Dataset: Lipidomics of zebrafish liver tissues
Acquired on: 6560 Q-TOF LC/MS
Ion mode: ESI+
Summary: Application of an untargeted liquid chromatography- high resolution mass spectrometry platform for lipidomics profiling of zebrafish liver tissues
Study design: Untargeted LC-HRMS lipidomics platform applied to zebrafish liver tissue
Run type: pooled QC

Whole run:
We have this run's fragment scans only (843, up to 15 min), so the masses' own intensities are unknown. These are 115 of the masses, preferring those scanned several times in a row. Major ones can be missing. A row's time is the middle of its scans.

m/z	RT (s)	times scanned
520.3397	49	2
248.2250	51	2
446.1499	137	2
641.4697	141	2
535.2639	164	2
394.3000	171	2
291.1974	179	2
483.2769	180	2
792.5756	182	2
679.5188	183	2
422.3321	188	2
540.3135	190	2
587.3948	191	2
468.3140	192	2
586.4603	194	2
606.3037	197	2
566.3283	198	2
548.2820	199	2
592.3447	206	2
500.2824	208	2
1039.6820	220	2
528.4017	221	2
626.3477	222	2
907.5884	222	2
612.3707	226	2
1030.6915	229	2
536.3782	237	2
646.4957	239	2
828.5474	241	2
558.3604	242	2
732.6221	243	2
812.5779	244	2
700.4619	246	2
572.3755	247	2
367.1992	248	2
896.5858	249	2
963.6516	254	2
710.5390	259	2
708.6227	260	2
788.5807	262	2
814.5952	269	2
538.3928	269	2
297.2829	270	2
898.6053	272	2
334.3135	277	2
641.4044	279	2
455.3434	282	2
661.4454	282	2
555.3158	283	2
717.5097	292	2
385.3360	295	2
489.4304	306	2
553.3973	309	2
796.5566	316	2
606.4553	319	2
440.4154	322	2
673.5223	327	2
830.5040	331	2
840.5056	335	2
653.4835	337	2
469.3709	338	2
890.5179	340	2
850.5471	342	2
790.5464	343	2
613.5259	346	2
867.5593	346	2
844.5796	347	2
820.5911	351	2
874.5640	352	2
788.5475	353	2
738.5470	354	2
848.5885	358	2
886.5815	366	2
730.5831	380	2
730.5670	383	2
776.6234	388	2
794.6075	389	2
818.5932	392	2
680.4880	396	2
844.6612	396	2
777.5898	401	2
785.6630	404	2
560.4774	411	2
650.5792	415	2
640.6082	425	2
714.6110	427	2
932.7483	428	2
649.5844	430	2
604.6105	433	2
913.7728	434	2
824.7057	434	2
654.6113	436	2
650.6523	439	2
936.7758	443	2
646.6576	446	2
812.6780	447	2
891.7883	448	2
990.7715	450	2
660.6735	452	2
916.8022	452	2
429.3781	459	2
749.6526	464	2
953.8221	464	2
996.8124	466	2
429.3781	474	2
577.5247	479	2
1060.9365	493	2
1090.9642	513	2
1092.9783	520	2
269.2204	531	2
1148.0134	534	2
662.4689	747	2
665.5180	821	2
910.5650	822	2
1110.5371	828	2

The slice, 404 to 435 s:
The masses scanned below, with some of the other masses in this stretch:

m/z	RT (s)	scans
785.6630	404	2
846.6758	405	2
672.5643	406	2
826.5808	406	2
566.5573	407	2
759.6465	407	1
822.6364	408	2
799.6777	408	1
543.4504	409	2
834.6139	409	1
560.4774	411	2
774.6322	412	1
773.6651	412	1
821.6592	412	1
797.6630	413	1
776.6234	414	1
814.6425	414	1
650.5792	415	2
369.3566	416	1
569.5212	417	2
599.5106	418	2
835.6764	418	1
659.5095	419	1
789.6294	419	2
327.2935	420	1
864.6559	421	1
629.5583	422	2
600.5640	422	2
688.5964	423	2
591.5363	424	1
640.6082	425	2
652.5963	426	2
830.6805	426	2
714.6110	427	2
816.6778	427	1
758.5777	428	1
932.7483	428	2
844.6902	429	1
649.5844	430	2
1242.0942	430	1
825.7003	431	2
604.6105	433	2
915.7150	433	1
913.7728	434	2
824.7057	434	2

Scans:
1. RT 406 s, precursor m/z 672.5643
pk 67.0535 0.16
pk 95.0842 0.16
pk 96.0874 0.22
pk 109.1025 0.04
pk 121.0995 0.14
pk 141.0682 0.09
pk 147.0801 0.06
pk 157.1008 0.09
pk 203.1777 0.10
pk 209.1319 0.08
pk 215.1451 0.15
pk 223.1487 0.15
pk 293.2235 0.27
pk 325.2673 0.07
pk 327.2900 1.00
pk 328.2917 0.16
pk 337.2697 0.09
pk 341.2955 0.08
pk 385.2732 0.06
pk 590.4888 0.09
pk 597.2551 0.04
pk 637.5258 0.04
Ion formula probably C42H74NO5+.
Peaks:
67.0535 C5H7+
147.0801 C10H11O+
157.1008 C12H13+
209.1319 C16H17+
223.1487 C17H19+
327.2900 C20H39O3+
385.2732 C25H37O3+

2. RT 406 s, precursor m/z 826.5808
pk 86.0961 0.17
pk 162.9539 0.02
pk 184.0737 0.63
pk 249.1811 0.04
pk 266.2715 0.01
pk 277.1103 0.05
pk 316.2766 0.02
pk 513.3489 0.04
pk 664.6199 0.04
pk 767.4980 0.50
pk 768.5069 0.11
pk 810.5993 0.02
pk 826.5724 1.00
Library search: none. Formula: undetermined. Neutral losses: C3H9N to 767.4980. By mass alone: 86.0961 C5H12N+.

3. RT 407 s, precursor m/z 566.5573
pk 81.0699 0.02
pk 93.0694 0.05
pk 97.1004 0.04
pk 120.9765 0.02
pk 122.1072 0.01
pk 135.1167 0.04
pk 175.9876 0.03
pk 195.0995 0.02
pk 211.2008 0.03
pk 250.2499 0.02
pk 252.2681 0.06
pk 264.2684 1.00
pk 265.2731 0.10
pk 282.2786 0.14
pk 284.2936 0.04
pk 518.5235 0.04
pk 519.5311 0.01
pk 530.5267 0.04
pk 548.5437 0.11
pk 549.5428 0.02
[M+H]+ of Cer 18:1;O2/18:0, C36H71NO3 (rule-based lipid annotation).
Peaks:
93.0694 C7H9+
135.1167 C10H15+
252.2681 C17H34N+
264.2684 C18H34N+
282.2786 C18H36NO+
284.2936 C18H38NO+

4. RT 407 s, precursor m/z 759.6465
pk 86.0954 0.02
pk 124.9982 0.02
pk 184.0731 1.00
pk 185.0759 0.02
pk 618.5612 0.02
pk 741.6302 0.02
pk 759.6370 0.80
Lipid: SM 38:1;O2 (C43H87N2O6P, [M+H]+).
Peaks:
184.0731 C5H15NO4P+
759.6370 C43H88N2O6P+ precursor

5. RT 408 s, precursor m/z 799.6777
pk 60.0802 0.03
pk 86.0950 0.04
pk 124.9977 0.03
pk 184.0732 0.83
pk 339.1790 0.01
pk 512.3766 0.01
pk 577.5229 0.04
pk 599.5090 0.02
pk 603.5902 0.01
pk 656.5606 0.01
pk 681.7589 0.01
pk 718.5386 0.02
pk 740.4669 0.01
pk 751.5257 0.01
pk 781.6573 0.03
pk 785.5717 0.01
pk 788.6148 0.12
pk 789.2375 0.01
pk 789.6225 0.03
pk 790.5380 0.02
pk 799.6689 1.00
Fragments are those of a sphingomyelin. Mass fits SM 41:2;O2, C46H91N2O6P, as [M+H]+.
Peaks:
60.0802 C3H10N+
184.0732 C5H15NO4P+
799.6689 C46H92N2O6P+ precursor

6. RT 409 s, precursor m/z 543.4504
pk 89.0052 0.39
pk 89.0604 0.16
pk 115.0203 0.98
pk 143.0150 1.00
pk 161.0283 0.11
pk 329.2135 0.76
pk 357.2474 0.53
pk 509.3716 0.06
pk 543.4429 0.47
[M+H]+ of C32H62O4S; a weak lead is dodecyl 3-(3-oxo-3-tetradecoxypropyl)sulfanylpropanoate, CCCCCCCCCCCCCCOC(=O)CCSCCC(=O)OCCCCCCCCCCCC or something close to it.
Peaks:
89.0052 C3H5OS+
115.0203 C5H7OS+
143.0150 C6H7O2S+
329.2135 C18H33O3S+
357.2474 C20H37O3S+
543.4429 C32H63O4S+ precursor

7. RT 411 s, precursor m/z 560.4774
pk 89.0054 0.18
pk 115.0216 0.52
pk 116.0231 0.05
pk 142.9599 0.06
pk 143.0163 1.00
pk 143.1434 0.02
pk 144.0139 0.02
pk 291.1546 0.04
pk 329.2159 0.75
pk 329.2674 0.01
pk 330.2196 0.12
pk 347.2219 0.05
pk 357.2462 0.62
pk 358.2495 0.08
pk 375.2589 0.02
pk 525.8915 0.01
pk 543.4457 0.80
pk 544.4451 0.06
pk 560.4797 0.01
Comes out with scan 6, and together they fit one molecule, C32H62O4S, as [M+H]+ there and [M+NH4]+ here. [M+NH4]+ of C32H62O4S; a weak lead is dodecyl 3-(3-oxo-3-tetradecoxypropyl)sulfanylpropanoate, CCCCCCCCCCCCCCOC(=O)CCSCCC(=O)OCCCCCCCCCCCC or something close to it. Likely class: Carboxylic acids and derivatives.
Peaks:
89.0054 C3H5OS+
115.0216 C5H7OS+
143.0163 C6H7O2S+
543.4457 C32H63O4S+

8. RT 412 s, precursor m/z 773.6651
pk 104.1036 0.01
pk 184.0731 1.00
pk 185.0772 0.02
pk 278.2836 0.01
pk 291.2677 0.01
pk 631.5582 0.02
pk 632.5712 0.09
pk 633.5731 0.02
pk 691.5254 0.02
Lipid SM 39:1;O2 (C44H89N2O6P, [M+H]+); chains and positions are not fixed.
Peaks:
184.0731 C5H15NO4P+
632.5712 C37H79NO4P+

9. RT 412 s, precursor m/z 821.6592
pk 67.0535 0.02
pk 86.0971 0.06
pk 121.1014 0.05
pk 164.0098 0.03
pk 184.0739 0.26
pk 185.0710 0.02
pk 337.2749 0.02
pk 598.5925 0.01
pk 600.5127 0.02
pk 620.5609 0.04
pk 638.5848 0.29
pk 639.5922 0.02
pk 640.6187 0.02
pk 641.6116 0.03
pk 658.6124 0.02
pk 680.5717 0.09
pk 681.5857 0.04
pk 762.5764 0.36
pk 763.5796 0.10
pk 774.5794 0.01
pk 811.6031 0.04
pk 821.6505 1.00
Elutes with scan 5, and together they fit one molecule, C46H91N2O6P, as [M+H]+ there and [M+Na]+ here. So this ion is probably C46H91N2NaO6P+.
Peaks:
67.0535 C5H7+
86.0971 C5H12N+
121.1014 C9H13+
600.5127 C35H71NO4P+
762.5764 C43H82NNaO6P+
821.6505 C46H91N2NaO6P+ precursor

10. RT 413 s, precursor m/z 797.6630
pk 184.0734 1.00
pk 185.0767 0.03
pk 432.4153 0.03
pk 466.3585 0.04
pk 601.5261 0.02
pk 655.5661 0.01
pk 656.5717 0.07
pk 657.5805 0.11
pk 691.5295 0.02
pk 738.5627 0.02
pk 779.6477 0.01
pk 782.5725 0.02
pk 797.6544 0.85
Composition C46H90N2O6P+; not identified further.
Peaks:
184.0734 C5H15NO4P+
656.5717 C39H79NO4P+
797.6544 C46H90N2O6P+ precursor

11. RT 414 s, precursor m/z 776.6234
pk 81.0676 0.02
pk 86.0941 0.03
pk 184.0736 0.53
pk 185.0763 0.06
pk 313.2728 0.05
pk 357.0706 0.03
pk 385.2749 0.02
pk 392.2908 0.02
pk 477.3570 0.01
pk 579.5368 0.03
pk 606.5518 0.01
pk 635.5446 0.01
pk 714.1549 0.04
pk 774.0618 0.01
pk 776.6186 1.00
phosphatidylcholine; PC 35:0; C43H86NO8P; [M+H]+.
Peaks:
184.0736 C5H15NO4P+
313.2728 C19H37O3+
776.6186 C43H87NO8P+ precursor

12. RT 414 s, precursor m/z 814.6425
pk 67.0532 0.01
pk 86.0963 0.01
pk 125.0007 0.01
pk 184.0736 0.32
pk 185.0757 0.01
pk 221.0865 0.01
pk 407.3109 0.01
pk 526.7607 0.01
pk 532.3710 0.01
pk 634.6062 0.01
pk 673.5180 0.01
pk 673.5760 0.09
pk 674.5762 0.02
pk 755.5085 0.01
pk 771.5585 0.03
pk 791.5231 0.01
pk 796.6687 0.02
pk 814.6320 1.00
Level 3: PC 38:2 | C46H88NO8P | [M+H]+.
Peaks:
184.0736 C5H15NO4P+
673.5760 C43H77O5+
814.6320 C46H89NO8P+ precursor

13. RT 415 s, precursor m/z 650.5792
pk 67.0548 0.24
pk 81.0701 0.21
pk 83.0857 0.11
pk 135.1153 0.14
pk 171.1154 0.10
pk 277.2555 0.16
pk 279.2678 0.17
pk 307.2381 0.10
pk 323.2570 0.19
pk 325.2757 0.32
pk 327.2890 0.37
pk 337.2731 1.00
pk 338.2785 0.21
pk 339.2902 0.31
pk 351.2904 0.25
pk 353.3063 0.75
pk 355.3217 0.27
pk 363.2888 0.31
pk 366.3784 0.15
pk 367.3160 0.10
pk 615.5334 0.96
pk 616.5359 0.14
Composition C40H76NO5+; not identified further. Likely class: Glycerolipids.
Peaks:
67.0548 C5H7+
81.0701 C6H9+
83.0857 C6H11+
279.2678 C19H35O+
323.2570 C20H35O3+
325.2757 C23H35N+•
327.2890 C20H39O3+
337.2731 C21H37O3+
339.2902 C21H39O3+
351.2904 C22H39O3+
353.3063 C22H41O3+
355.3217 C22H43O3+
363.2888 C23H39O3+
615.5334 C40H71O4+

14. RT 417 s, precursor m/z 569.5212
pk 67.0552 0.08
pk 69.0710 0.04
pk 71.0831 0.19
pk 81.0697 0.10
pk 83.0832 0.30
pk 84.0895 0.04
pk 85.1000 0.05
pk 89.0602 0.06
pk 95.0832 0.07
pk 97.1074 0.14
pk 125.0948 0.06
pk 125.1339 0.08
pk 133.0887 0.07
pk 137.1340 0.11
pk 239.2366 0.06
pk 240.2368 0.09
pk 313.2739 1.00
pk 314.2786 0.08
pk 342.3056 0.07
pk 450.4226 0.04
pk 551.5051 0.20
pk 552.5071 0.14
Ion formula probably C35H69O5+.
Peaks:
67.0552 C5H7+
81.0697 C6H9+
239.2366 C16H31O+
313.2739 C19H37O3+
551.5051 C35H67O4+

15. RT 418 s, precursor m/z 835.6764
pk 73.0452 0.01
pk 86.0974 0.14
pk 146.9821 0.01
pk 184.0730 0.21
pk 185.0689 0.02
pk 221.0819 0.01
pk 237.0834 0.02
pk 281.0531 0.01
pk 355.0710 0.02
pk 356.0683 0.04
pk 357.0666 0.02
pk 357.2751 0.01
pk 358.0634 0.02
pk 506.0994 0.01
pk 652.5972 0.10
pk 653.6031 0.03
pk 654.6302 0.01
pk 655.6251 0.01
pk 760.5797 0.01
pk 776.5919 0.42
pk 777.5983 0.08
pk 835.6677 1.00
Lipid SM 42:2;O2 (C47H93N2O6P, [M+Na]+); chains and positions are not fixed.
Peaks:
86.0974 C5H12N+
776.5919 C44H84NNaO6P+
835.6677 C47H93N2NaO6P+ precursor

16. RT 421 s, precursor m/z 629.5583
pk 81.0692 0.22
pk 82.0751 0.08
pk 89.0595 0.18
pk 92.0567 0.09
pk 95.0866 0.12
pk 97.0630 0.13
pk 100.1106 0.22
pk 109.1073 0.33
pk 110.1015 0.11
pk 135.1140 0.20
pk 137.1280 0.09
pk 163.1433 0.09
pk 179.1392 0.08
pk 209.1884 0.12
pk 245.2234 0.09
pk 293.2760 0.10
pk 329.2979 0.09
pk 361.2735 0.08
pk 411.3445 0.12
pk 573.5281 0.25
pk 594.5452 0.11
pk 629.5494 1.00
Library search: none. Formula: undetermined. By mass alone: 163.1433 C7H19N2O2+, 89.0595 C4H9O2+, 81.0692 C6H9+. Commonly read as 89.0595 (polyethylene glycol unit), though other structures fit.

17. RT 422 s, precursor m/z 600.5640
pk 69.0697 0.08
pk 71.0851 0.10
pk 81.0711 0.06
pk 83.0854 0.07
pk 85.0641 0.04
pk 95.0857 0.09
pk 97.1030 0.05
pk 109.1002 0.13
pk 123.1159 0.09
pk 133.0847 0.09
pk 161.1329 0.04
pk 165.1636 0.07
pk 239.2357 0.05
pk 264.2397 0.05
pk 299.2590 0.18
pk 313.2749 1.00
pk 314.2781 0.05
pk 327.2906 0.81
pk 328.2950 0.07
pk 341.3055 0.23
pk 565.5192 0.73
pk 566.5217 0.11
Lipid: DG 16:0_17:0 (C36H70O5, [M+NH4]+).
Peaks:
69.0697 C5H9+
71.0851 C5H11+
83.0854 C6H11+
95.0857 C7H11+
109.1002 C8H13+
123.1159 C9H15+
161.1329 C12H17+
165.1636 C12H21+
239.2357 C16H31O+
299.2590 C18H35O3+
313.2749 C19H37O3+
327.2906 C20H39O3+
341.3055 C21H41O3+
565.5192 C36H69O4+

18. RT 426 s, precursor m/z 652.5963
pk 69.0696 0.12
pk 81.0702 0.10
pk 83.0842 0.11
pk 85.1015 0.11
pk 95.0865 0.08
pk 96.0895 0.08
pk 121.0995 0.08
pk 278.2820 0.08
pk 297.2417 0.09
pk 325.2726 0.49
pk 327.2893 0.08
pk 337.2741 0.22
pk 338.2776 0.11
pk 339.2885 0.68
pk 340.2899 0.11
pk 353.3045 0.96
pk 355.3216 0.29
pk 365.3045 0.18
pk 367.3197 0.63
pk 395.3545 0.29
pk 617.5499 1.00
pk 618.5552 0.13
Lipid: DG 37:2 (C40H74O5, [M+NH4]+).
Peaks:
69.0696 C5H9+
81.0702 C6H9+
85.1015 C6H13+
95.0865 C7H11+
278.2820 C19H36N+
297.2417 C18H33O3+
325.2726 C20H37O3+
327.2893 C20H39O3+
337.2741 C21H37O3+
339.2885 C21H39O3+
353.3045 C22H41O3+
355.3216 C22H43O3+
365.3045 C23H41O3+
367.3197 C23H43O3+
617.5499 C40H73O4+

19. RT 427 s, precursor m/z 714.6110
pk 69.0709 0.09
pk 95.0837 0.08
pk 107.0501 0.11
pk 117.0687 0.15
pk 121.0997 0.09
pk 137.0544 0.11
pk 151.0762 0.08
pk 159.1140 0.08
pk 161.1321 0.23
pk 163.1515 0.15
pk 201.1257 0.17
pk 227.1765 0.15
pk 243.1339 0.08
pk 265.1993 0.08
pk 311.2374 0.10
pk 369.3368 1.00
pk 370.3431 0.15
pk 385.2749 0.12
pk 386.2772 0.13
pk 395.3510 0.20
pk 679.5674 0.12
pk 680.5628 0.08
Fragments are those of a diacylglycerol. Mass fits DG 42:6, C45H76O5, as [M+NH4]+.
Peaks:
107.0501 C7H7O+
117.0687 C9H9+
151.0762 C9H11O2+
161.1321 C12H17+
265.1993 C13H29O5+
311.2374 C22H31O+
369.3368 C23H45O3+
385.2749 C25H37O3+
395.3510 C25H47O3+
679.5674 C45H75O4+
680.5628 C44H74NO4+

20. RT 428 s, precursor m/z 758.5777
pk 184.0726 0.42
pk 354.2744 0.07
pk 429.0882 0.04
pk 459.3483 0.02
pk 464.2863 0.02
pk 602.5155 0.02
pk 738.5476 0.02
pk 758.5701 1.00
phosphatidylcholine; PC 34:2; C42H80NO8P; [M+H]+.
Peaks:
184.0726 C5H15NO4P+
354.2744 C17H41NO4P+
602.5155 C38H68NO4+
758.5701 C42H81NO8P+ precursor

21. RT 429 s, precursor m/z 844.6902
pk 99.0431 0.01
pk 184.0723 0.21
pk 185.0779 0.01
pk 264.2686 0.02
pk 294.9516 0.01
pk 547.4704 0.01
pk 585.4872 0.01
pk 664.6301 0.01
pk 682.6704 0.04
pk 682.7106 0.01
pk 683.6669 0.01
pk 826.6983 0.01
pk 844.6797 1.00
Fragments are those of a phosphatidylcholine. Mass fits PC 40:1, C48H94NO8P, as [M+H]+.
Peaks:
184.0723 C5H15NO4P+
264.2686 C18H34N+
547.4704 C35H63O4+
682.6704 C43H88NO4+
683.6669 C47H87O2+
844.6797 C48H95NO8P+ precursor

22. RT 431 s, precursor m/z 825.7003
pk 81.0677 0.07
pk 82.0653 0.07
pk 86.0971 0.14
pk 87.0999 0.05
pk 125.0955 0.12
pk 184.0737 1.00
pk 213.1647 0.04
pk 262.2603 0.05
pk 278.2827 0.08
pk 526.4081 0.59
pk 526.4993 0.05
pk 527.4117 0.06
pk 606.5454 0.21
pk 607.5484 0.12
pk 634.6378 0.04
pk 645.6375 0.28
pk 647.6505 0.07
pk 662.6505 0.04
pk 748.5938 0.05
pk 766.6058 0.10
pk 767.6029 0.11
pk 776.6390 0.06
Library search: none. Formula: undetermined. By mass alone: 86.0971 C5H12N+, 82.0653 C5H8N+.

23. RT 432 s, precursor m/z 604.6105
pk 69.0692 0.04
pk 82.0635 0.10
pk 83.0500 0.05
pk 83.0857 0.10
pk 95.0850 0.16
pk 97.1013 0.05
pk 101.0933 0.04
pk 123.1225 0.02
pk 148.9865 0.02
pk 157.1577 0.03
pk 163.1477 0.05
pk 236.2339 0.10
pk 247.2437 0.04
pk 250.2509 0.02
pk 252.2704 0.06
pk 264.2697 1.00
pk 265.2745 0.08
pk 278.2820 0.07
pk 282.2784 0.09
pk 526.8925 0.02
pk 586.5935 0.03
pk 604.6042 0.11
ceramide; Cer 18:1;O2/22:0; C40H79NO3; [M+H-H2O]+.
Peaks:
83.0500 C5H7O+
83.0857 C6H11+
95.0850 C7H11+
97.1013 C7H13+
163.1477 C12H19+
264.2697 C18H34N+
282.2784 C18H36NO+
604.6042 C40H78NO2+ precursor

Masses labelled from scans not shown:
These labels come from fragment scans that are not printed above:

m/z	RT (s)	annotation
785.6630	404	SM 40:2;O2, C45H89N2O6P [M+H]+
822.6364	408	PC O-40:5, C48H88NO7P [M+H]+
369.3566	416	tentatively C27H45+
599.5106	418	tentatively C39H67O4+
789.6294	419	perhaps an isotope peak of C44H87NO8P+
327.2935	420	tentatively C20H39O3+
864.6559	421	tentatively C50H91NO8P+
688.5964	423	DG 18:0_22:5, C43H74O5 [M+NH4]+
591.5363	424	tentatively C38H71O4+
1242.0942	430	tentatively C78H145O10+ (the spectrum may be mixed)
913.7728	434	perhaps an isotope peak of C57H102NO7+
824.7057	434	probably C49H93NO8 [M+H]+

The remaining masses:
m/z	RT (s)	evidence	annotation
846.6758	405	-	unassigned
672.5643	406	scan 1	tentatively C42H74NO5+
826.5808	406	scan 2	unassigned
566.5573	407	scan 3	Cer 18:1;O2/18:0, C36H71NO3 [M+H]+
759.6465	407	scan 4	SM 38:1;O2, C43H87N2O6P [M+H]+
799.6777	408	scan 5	SM 41:2;O2, C46H91N2O6P [M+H]+
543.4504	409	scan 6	tentatively dodecyl 3-(3-oxo-3-tetradecoxypropyl)sulfanylpropanoate or an isomer, C32H62O4S [M+H]+, usually a lab contaminant
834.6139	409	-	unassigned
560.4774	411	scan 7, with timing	probably [M+NH4]+ of the molecule that gives 543.4504 (C32H62O4S), usually a lab contaminant
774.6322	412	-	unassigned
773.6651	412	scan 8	SM 39:1;O2, C44H89N2O6P [M+H]+
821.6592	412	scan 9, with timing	probably [M+Na]+ of the molecule that gives 799.6777 (SM 41:2;O2)
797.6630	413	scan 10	C46H90N2O6P+
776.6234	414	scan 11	PC 35:0, C43H86NO8P [M+H]+
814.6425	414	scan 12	PC 38:2, C46H88NO8P [M+H]+
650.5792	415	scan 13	C40H76NO5+
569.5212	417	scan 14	tentatively C35H69O5+
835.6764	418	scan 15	SM 42:2;O2, C47H93N2O6P [M+Na]+
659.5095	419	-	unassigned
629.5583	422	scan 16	unassigned
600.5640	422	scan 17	DG 16:0_17:0, C36H70O5 [M+NH4]+
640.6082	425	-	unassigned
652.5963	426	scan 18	DG 37:2, C40H74O5 [M+NH4]+
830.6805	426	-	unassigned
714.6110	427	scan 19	DG 42:6, C45H76O5 [M+NH4]+
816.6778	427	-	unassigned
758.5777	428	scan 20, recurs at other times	PC 34:2, C42H80NO8P [M+H]+ (perhaps background, or a peak's tail)
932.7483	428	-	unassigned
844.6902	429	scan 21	PC 40:1, C48H94NO8P [M+H]+
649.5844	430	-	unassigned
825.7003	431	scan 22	unassigned
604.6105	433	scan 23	Cer 18:1;O2/22:0, C40H79NO3 [M+H-H2O]+
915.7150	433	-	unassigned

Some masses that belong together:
- At 408 s, 2 masses probably come from one molecule, SM 41:2;O2 (C46H91N2O6P): 799.6777 [M+H]+ and 821.6592 [M+Na]+.
- At 409 s, 2 masses probably come from one molecule, tentatively dodecyl 3-(3-oxo-3-tetradecoxypropyl)sulfanylpropanoate or an isomer (C32H62O4S), usually a lab contaminant: 543.4504 [M+H]+ and 560.4774 [M+NH4]+.